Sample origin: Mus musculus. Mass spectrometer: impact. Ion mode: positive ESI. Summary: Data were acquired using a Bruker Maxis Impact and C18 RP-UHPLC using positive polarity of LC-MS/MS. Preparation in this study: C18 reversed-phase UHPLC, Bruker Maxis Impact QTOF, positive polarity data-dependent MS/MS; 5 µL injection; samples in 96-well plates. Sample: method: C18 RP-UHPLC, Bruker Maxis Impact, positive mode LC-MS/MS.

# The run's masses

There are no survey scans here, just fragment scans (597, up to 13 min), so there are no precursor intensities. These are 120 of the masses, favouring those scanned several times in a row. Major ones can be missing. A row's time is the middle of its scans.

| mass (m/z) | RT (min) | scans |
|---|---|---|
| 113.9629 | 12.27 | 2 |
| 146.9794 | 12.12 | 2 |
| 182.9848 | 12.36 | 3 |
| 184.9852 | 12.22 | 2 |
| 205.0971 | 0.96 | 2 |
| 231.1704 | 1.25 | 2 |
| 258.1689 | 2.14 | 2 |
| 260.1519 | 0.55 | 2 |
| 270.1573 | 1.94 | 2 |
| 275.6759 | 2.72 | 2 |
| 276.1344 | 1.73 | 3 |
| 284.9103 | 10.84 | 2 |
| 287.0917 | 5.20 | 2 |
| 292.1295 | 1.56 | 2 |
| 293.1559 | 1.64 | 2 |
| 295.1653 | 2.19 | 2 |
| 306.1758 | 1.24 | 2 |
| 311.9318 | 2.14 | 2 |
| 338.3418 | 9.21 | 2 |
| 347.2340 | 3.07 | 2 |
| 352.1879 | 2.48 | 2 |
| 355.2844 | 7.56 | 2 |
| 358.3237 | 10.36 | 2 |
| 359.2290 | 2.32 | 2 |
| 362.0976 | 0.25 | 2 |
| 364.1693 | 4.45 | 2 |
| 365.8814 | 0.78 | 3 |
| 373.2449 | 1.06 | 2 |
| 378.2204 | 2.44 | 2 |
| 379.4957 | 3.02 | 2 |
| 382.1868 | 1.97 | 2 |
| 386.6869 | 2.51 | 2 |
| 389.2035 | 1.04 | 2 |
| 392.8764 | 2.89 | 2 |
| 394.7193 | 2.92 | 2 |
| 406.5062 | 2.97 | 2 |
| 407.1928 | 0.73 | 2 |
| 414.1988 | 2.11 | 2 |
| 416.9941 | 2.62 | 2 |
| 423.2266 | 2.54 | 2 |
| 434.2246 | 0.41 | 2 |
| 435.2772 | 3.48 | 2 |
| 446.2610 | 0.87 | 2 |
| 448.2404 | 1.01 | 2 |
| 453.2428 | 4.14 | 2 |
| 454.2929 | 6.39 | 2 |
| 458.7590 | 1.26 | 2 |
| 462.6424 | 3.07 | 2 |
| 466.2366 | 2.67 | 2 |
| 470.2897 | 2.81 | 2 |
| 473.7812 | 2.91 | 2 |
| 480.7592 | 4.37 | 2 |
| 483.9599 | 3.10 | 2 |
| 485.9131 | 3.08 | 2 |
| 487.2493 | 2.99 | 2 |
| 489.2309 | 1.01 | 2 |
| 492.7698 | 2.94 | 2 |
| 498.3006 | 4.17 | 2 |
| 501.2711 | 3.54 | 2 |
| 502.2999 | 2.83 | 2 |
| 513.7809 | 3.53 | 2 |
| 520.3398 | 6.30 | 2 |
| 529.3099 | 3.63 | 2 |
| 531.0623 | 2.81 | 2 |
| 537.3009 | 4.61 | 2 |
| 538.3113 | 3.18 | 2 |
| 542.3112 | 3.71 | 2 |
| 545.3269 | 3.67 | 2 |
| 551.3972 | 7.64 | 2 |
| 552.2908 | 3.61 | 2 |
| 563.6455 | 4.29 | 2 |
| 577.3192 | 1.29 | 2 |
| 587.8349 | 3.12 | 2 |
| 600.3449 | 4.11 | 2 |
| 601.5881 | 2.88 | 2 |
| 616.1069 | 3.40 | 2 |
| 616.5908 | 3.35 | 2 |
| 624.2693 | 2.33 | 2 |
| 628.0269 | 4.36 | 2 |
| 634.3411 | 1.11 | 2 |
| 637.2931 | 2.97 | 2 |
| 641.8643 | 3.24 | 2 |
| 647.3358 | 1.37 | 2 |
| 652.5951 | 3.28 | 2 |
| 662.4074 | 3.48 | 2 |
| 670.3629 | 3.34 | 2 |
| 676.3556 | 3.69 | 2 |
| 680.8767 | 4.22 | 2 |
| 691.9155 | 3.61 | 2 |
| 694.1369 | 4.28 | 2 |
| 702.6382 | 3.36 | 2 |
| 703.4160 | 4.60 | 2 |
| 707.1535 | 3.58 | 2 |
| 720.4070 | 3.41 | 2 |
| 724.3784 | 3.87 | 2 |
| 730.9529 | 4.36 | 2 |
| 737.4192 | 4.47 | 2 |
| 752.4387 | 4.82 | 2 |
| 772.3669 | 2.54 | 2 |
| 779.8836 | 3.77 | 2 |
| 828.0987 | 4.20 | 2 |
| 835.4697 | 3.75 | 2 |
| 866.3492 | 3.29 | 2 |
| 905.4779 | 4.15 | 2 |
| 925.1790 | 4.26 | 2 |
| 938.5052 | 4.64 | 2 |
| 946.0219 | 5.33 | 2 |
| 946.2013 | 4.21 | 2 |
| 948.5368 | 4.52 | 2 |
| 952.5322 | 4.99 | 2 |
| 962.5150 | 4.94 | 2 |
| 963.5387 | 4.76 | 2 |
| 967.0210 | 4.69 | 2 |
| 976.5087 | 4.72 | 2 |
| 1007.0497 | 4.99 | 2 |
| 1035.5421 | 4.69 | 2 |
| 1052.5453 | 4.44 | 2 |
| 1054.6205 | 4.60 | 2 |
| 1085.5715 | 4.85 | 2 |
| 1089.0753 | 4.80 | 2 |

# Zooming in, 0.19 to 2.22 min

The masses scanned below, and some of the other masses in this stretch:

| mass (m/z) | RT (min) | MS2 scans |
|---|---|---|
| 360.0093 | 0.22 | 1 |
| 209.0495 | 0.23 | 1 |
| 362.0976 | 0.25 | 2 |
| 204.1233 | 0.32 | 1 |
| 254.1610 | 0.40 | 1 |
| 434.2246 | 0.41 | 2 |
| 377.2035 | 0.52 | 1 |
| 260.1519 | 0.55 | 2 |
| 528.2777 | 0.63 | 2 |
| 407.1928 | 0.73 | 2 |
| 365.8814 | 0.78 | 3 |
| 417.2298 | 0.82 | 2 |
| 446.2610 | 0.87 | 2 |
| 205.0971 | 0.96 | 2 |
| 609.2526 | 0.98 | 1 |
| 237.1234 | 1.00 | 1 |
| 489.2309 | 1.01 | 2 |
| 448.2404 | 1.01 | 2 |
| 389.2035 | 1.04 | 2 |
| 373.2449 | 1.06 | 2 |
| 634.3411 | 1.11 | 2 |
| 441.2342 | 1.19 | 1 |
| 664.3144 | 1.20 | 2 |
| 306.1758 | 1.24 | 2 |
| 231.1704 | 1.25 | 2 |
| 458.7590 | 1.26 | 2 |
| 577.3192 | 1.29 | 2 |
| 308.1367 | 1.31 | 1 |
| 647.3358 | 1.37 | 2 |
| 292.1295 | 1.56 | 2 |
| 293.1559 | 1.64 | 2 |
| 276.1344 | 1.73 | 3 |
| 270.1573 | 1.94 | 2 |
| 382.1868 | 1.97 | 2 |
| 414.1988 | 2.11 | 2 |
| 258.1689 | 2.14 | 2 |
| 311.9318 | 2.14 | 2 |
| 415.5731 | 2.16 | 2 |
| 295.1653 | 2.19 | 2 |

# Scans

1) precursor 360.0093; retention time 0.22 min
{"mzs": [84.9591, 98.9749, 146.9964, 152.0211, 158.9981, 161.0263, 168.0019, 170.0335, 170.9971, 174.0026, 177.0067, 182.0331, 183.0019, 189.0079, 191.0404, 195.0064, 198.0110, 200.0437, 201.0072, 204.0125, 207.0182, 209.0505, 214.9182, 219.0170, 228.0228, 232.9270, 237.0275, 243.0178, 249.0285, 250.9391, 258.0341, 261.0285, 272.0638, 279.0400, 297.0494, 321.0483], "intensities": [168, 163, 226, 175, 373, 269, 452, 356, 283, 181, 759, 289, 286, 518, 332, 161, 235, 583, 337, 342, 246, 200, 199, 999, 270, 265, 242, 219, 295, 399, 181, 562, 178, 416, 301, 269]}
Probably not a sample metabolite as such: calcium adduct ion, CaC14H12N2O5S+.

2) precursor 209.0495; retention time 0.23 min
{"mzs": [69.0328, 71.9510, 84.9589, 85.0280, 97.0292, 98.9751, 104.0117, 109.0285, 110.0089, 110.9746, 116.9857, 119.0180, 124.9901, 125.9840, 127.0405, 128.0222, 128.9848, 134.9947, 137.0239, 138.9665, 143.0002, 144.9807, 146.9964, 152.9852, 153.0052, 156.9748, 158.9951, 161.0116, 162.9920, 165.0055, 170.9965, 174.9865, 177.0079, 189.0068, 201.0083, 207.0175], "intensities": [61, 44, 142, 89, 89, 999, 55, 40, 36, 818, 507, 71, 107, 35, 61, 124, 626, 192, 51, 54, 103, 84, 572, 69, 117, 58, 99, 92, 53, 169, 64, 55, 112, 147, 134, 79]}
Probably not a sample metabolite as such: calcium adduct ion, CaC6H16NO2Cl+.

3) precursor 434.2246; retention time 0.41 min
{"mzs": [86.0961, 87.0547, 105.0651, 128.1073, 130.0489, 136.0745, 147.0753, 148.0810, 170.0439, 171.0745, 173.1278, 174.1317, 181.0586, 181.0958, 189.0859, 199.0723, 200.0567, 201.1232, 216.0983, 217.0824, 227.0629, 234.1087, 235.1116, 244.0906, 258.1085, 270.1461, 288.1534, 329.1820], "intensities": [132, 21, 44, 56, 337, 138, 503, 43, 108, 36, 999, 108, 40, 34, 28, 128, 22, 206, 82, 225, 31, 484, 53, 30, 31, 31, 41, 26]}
Likely formula C17H31N5O8 ([M+H]+, ion C17H32N5O8+). Class: Polypeptides.
Annotated peaks:
- 86.0961 = C5H12N+
- 105.0651 = C3H9N2O2+
- 128.1073 = C7H14NO+
- 130.0489 = C5H8NO3+
- 136.0745 = C8H10NO+
- 147.0753 = C5H11N2O3+
- 170.0439 = C7H8NO4+
- 173.1278 = C8H17N2O2+
- 199.0723 = C11H9N3O+•
- 201.1232 = C9H17N2O3+
- 288.1534 = C12H22N3O5+
Structure candidates for C17H31N5O8 [M+H]+, most likely first:
- CCC(C)C(NC(=O)C(N)CO)C(=O)NC(CO)C(=O)NC(CCC(N)=O)C(=O)O (in silico), p=8%
- CC(C)CC(NC(=O)C(N)CO)C(=O)NC(CO)C(=O)NC(CCC(N)=O)C(=O)O (in silico), p=7%
- none of these, p=85%

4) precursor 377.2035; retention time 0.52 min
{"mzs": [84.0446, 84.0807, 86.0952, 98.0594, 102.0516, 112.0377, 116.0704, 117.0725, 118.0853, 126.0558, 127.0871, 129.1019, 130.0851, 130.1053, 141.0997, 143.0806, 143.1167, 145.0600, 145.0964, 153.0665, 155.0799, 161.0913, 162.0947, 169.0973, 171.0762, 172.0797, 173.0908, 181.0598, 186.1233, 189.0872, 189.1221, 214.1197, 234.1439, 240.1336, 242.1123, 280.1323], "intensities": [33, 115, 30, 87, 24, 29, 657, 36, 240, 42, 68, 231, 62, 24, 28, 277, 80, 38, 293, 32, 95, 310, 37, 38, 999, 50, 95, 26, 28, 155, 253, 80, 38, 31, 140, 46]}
Likely formula C15H28N4O7 ([M+H]+, ion C15H29N4O7+).
Annotated peaks:
- 84.0807 = C5H10N+
- 98.0594 = C5H8NO+
- 116.0704 = C5H10NO2+
- 118.0853 = C5H12NO2+
- 130.0851 = C6H12NO2+
- 143.0806 = C6H11N2O2+
- 143.1167 = C7H15N2O+
- 145.0964 = C6H13N2O2+
- 155.0799 = C7H11N2O2+
- 161.0913 = C6H13N2O3+
- 171.0762 = C7H11N2O3+
- 173.0908 = C7H13N2O3+
- 189.1221 = C8H17N2O3+
- 242.1123 = C10H16N3O4+
Structure candidates for C15H28N4O7 [M+H]+, most likely first:
- CC(NC(=O)C(NC(=O)C(N)CO)C(C)O)C(=O)NC(C(=O)O)C(C)C (in silico), p=20%
- none of these, p=80%

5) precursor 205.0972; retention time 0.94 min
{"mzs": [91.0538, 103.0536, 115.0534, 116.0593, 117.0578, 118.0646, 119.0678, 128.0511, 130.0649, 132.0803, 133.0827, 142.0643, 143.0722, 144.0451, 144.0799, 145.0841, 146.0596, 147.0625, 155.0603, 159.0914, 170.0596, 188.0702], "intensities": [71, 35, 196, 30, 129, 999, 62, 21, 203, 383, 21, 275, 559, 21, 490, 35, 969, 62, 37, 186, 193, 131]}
Tryptophan, C11H12N2O2, [M+H]+, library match (level 2). SMILES c1ccc2c(CC(N)C(=O)O)c[nH]c2c1. Class: Indoles and derivatives.
Annotated peaks:
- 91.0538 = C7H7+
- 115.0534 = C9H7+ loss of C2H6N2O2
- 118.0646 = C8H8N+ (*c1c[nH]c2ccccc12)
- 130.0649 = C9H8N+ indolylmethyl (quinolinium)
- 132.0803 = C9H10N+ (*Cc1c[nH]c2ccccc12)
- 142.0643 = C10H8N+ loss of CH5NO2
- 143.0722 = C10H9N+•
- 144.0799 = C10H10N+ loss of CH3NO2
- 146.0596 = C9H8NO+ loss of C2H5NO
- 159.0914 = C10H11N2+ tryptophan immonium
- 170.0596 = C11H8NO+ loss of H2O + NH3
- 188.0702 = C11H10NO2+ loss of NH3

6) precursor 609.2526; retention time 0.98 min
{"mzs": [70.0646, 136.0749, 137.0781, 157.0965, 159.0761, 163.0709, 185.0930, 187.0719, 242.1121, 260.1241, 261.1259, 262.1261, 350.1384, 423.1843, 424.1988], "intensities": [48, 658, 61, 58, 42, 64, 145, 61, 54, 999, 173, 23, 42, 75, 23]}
Likely formula C26H36N6O11 ([M+H]+, ion C26H37N6O11+). Class: Polypeptides.
Annotated peaks:
- 70.0646 = C4H8N+
- 136.0749 = C8H10NO+
- 157.0965 = C7H13N2O2+
- 159.0761 = C6H11N2O3+
- 163.0709 = C5H11N2O4+
- 185.0930 = C11H11N3+•
- 187.0719 = C8H7N6+
- 242.1121 = C10H16N3O4+

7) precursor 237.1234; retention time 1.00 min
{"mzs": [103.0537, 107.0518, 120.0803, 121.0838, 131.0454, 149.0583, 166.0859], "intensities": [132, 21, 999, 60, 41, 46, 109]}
Likely formula C12H16N2O3 ([M+H]+, ion C12H17N2O3+). Class: Carboxylic acids and derivatives.
Annotated peaks:
- 103.0537 = C8H7+
- 131.0454 = C4H7N2O3+
- 149.0583 = C9H9O2+ loss of C3H8N2O
- 166.0859 = C9H12NO2+ loss of C3H5NO
Structure candidates for C12H16N2O3 [M+H]+, most likely first:
- 2-(ethylcarbamoylamino)-3-phenylpropanoic acid, CCNC(=O)NC(Cc1ccccc1)C(=O)O, p=14%
- Ala-phe, CC(N)C(=O)NC(Cc1ccccc1)C(=O)O, p=11%
- beta-Ala-Phe, NCCC(=O)NC(Cc1ccccc1)C(=O)O, p=5%
- none of these, p=70%

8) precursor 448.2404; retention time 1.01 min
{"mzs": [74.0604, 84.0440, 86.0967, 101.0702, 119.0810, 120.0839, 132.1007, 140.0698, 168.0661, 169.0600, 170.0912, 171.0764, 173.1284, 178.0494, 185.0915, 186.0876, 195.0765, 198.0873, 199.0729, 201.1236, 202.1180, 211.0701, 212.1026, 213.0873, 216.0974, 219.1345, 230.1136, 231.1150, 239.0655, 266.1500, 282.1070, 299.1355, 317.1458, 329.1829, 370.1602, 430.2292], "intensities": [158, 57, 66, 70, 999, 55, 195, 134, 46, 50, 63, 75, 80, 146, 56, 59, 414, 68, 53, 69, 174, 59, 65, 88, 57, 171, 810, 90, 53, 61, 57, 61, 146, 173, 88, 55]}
Likely formula C18H33N5O8 ([M+H]+, ion C18H34N5O8+).
Annotated peaks:
- 74.0604 = C3H8NO+
- 84.0440 = C4H6NO+
- 86.0967 = C5H12N+
- 101.0702 = C4H9N2O+
- 119.0810 = C4H11N2O2+
- 132.1007 = C6H14NO2+
- 140.0698 = C7H10NO2+
- 169.0600 = C7H9N2O3+
- 170.0912 = C7H12N3O2+
- 171.0764 = C7H11N2O3+
- 173.1284 = C8H17N2O2+
- 178.0494 = C9H8NO3+
- 185.0915 = C8H13N2O3+
- 195.0765 = C9H11N2O3+
- 198.0873 = C8H12N3O3+
- 202.1180 = C8H16N3O3+
- 211.0701 = C9H11N2O4+
- 212.1026 = C9H14N3O3+
- 216.0974 = C8H14N3O4+
- 239.0655 = C10H11N2O5+
- 370.1602 = C16H24N3O7+
- 430.2292 = C18H32N5O7+ loss of H2O
Structure candidates for C18H33N5O8 [M+H]+, most likely first:
- CC(C)CC(NC(=O)C(CO)NC(=O)C(CCC(N)=O)NC(=O)C(N)C(C)O)C(=O)O (in silico), p=15%
- CCC(C)C(NC(=O)C(CO)NC(=O)C(CCC(N)=O)NC(=O)C(N)C(C)O)C(=O)O (in silico), p=5%
- none of these, p=80%

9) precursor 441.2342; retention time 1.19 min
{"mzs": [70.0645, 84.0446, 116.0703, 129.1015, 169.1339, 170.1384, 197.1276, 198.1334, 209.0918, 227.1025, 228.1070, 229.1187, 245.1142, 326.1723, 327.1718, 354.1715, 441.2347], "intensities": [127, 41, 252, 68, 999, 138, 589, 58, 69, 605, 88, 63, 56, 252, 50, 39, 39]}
Likely formula C20H32N4O7 ([M+H]+, ion C20H33N4O7+). Class: Polypeptides.
Annotated peaks:
- 70.0645 = C4H8N+
- 84.0446 = C4H6NO+
- 116.0703 = C5H10NO2+
- 197.1276 = C10H17N2O2+
- 209.0918 = C10H13N2O3+
- 227.1025 = C10H15N2O4+
- 441.2347 = C20H33N4O7+ (precursor)
Structure candidates for C20H32N4O7 [M+H]+, most likely first:
- CC(C)C(NC(=O)C1CCCN1)C(=O)NC(CCC(=O)O)C(=O)N1CCCC1C(=O)O (in silico), p=22%
- none of these, p=78%

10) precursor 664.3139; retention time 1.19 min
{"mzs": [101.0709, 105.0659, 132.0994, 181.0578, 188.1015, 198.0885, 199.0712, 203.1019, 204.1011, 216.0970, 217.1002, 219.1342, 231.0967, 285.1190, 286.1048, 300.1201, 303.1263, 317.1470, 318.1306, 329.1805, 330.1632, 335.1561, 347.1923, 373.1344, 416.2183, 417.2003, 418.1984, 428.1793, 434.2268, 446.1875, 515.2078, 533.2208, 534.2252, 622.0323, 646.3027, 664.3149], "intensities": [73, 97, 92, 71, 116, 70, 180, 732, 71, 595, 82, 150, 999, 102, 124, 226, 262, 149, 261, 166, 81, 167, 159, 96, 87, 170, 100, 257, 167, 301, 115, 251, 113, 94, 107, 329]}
Likely formula C26H45N7O13 ([M+H]+, ion C26H46N7O13+). Class: Carboxylic acids and derivatives.
Annotated peaks:
- 101.0709 = C4H9N2O+
- 105.0659 = C3H9N2O2+
- 188.1015 = C7H14N3O3+
- 203.1019 = C8H15N2O4+
- 204.1011 = C12H14NO2+
- 216.0970 = C8H14N3O4+
- 219.1342 = C10H15N6+
- 231.0967 = C9H15N2O5+
- 285.1190 = C11H17N4O5+
- 303.1263 = C10H23O10+
- 373.1344 = C14H21N4O8+
- 434.2268 = C22H32N3O6+
- 646.3027 = C26H44N7O12+ loss of H2O
- 664.3149 = C26H46N7O13+ (precursor)
Structure candidates for C26H45N7O13 [M+H]+, most likely first:
- CC(C)CC(NC(=O)C(CO)NC(=O)C(CCC(N)=O)NC(=O)C(CO)NC(=O)C(CCC(=O)O)NC(=O)C(N)C(C)O)C(=O)O (in silico), p=13%
- none of these, p=87%

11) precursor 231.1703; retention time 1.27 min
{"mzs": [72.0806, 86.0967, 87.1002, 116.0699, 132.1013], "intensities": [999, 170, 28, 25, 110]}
Likely formula C11H22N2O3 ([M+H]+, ion C11H23N2O3+). Class: Carboxylic acids and derivatives.
Annotated peaks:
- 72.0806 = C4H10N+
- 86.0967 = C5H12N+
- 132.1013 = C6H14NO2+ loss of C5H9NO
Structure candidates for C11H22N2O3 [M+H]+, most likely first:
- Valylleucine, CC(C)CC(NC(=O)C(N)C(C)C)C(=O)O, p=8%
- ValylIsoleucine, CCC(C)C(NC(=O)C(N)C(C)C)C(=O)O, p=5%
- none of these, p=87%

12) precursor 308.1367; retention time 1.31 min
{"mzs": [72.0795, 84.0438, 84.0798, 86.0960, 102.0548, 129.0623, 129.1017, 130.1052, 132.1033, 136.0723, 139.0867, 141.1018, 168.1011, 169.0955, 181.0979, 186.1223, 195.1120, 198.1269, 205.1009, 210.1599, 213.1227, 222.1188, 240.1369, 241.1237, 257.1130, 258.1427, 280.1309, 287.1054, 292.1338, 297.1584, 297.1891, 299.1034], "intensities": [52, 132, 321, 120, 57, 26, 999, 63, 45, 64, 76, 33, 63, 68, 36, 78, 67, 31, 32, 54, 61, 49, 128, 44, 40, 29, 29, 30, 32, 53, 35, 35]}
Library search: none. Formula: undetermined. Low-mass fragments fit 139.0867 C7H11N2O+, 102.0548 C4H8NO2+, 86.0960 C5H12N+, 84.0798 C5H10N+, 84.0438 C4H6NO+.

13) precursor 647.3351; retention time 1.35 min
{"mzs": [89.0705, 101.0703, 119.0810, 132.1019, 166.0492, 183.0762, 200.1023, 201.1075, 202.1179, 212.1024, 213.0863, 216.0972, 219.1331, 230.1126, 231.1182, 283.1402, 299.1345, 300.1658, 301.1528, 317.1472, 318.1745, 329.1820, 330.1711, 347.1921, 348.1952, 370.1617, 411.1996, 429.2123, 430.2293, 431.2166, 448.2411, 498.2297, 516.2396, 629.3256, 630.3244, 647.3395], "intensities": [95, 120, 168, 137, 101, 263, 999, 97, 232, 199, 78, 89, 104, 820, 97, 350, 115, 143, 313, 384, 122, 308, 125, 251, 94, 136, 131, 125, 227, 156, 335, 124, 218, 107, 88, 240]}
Likely formula C26H46N8O11 ([M+H]+, ion C26H47N8O11+). Class: Carboxylic acids and derivatives.
Annotated peaks:
- 89.0705 = C3H9N2O+
- 101.0703 = C4H9N2O+
- 119.0810 = C4H11N2O2+
- 132.1019 = C6H14NO2+
- 166.0492 = C8H8NO3+
- 183.0762 = C8H11N2O3+
- 200.1023 = C8H14N3O3+
- 202.1179 = C8H16N3O3+
- 212.1024 = C9H14N3O3+
- 213.0863 = C9H13N2O4+
- 216.0972 = C8H14N3O4+
- 219.1331 = C9H19N2O4+
- 230.1126 = C9H16N3O4+
- 283.1402 = C13H15N8+
- 300.1658 = C12H22N5O4+
- 301.1528 = C17H21N2O3+
- 317.1472 = C17H21N2O4+
- 370.1617 = C18H26O8+•
- 448.2411 = C23H34N3O6+
- 647.3395 = C26H47N8O11+ (precursor)
Structure candidates for C26H46N8O11 [M+H]+, most likely first:
- CC(C)CC(NC(=O)C(CO)NC(=O)C(CCC(N)=O)NC(=O)C(NC(=O)C(CCC(N)=O)NC(=O)C(C)N)C(C)O)C(=O)O (in silico), p=19%
- none of these, p=81%

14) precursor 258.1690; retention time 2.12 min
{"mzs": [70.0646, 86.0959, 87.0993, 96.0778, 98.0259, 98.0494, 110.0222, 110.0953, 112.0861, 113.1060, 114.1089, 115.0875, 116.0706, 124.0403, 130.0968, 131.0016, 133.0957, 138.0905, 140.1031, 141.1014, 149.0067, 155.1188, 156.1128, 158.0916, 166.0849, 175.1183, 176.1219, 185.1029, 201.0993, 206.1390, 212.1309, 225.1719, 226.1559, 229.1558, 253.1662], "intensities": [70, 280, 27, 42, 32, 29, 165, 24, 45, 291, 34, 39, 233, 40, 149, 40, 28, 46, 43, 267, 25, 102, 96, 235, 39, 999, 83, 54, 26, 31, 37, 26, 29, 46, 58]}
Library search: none. Formula: undetermined. Low-mass fragments fit 116.0706 C5H10NO2+, 86.0959 C5H12N+, 70.0646 C4H8N+.

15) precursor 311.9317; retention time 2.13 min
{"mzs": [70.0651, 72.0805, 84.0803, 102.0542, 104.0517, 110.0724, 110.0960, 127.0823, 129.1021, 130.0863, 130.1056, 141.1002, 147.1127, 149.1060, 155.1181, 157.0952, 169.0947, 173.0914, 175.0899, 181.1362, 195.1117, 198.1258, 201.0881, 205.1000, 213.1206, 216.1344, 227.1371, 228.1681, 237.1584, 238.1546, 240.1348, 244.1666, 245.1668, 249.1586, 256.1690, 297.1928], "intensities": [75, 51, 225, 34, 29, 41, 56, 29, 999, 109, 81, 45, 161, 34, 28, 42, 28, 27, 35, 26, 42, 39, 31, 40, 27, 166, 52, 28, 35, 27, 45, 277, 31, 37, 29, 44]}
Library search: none. Formula: undetermined. Low-mass fragments fit 110.0960 C7H12N+, 84.0803 C5H10N+, 72.0805 C4H10N+, 70.0651 C4H8N+.

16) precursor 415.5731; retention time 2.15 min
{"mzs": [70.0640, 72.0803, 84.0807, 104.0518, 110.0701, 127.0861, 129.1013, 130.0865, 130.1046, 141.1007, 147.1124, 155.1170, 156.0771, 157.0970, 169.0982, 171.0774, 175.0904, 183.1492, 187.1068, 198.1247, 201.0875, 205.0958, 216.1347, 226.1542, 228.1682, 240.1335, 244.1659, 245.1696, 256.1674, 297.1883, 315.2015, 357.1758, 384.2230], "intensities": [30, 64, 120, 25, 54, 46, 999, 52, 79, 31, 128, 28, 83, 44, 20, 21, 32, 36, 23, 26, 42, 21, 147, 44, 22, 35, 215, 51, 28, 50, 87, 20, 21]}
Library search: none. Formula: undetermined. Low-mass fragments fit 147.1124 C6H15N2O2+, 110.0701 C5H8N3+, 84.0807 C5H10N+, 72.0803 C4H10N+.

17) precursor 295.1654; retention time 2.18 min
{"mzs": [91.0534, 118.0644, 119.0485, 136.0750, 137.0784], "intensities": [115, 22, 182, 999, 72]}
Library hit: H-Tyr-Leu-OH; C15H22N2O4; [M+H]+; CC(C)CC(NC(=O)C(N)Cc1ccc(O)cc1)C(=O)O. Could also be H-Tyr-Ile-OH (CCC(C)C(NC(=O)C(N)Cc1ccc(O)cc1)C(=O)O). Class: Organic acids and derivatives / Carboxylic acids and derivatives.
Annotated peaks:
- 91.0534 = C7H7+
- 119.0485 = C8H7O+
- 136.0750 = C8H10NO+

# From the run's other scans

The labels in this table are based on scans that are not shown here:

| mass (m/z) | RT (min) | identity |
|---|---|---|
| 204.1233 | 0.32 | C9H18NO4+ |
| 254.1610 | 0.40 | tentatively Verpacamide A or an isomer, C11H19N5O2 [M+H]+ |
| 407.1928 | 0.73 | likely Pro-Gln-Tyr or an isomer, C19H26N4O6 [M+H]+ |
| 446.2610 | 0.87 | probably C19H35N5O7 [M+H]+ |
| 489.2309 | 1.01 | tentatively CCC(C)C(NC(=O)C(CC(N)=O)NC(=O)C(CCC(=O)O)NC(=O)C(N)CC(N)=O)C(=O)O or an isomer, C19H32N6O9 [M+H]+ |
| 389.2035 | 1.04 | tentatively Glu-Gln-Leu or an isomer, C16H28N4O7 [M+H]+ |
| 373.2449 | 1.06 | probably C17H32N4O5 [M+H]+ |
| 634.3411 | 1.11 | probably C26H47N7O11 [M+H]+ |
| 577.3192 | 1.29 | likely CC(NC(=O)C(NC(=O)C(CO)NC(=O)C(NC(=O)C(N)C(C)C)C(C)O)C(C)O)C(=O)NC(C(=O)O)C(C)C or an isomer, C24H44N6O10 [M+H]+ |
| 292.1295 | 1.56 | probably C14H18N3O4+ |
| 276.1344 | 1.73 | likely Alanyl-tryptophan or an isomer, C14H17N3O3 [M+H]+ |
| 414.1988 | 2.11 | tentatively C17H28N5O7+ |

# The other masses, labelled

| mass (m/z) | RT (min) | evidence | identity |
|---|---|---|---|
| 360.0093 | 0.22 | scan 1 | probably a calcium adduct ion |
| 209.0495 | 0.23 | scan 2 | probably a calcium adduct ion |
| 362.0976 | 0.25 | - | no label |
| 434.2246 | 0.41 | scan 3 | probably C17H31N5O8 [M+H]+ |
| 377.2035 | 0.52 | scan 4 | probably C15H28N4O7 [M+H]+ |
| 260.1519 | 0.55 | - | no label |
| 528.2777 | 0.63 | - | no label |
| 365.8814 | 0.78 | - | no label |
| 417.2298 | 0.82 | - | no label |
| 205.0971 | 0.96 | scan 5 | putatively Tryptophan, C11H12N2O2 [M+H]+ |
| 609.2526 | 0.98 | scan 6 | probably C26H36N6O11 [M+H]+ |
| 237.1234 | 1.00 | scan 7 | probably C12H16N2O3 [M+H]+ |
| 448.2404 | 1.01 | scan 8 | probably C18H33N5O8 [M+H]+ |
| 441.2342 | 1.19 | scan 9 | probably C20H32N4O7 [M+H]+ |
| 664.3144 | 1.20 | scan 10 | probably C26H45N7O13 [M+H]+ |
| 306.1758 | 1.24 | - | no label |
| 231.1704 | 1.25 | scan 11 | probably C11H22N2O3 [M+H]+ |
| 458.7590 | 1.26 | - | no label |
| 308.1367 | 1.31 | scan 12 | no label |
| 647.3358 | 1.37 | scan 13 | probably C26H46N8O11 [M+H]+ |
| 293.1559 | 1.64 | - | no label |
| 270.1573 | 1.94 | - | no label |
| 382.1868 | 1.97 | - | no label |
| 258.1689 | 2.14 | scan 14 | no label |
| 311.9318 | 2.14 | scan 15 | no label |
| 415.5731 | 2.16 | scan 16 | no label |
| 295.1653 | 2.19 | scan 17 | putatively H-Tyr-Leu-OH or an isomer, C15H22N2O4 [M+H]+ |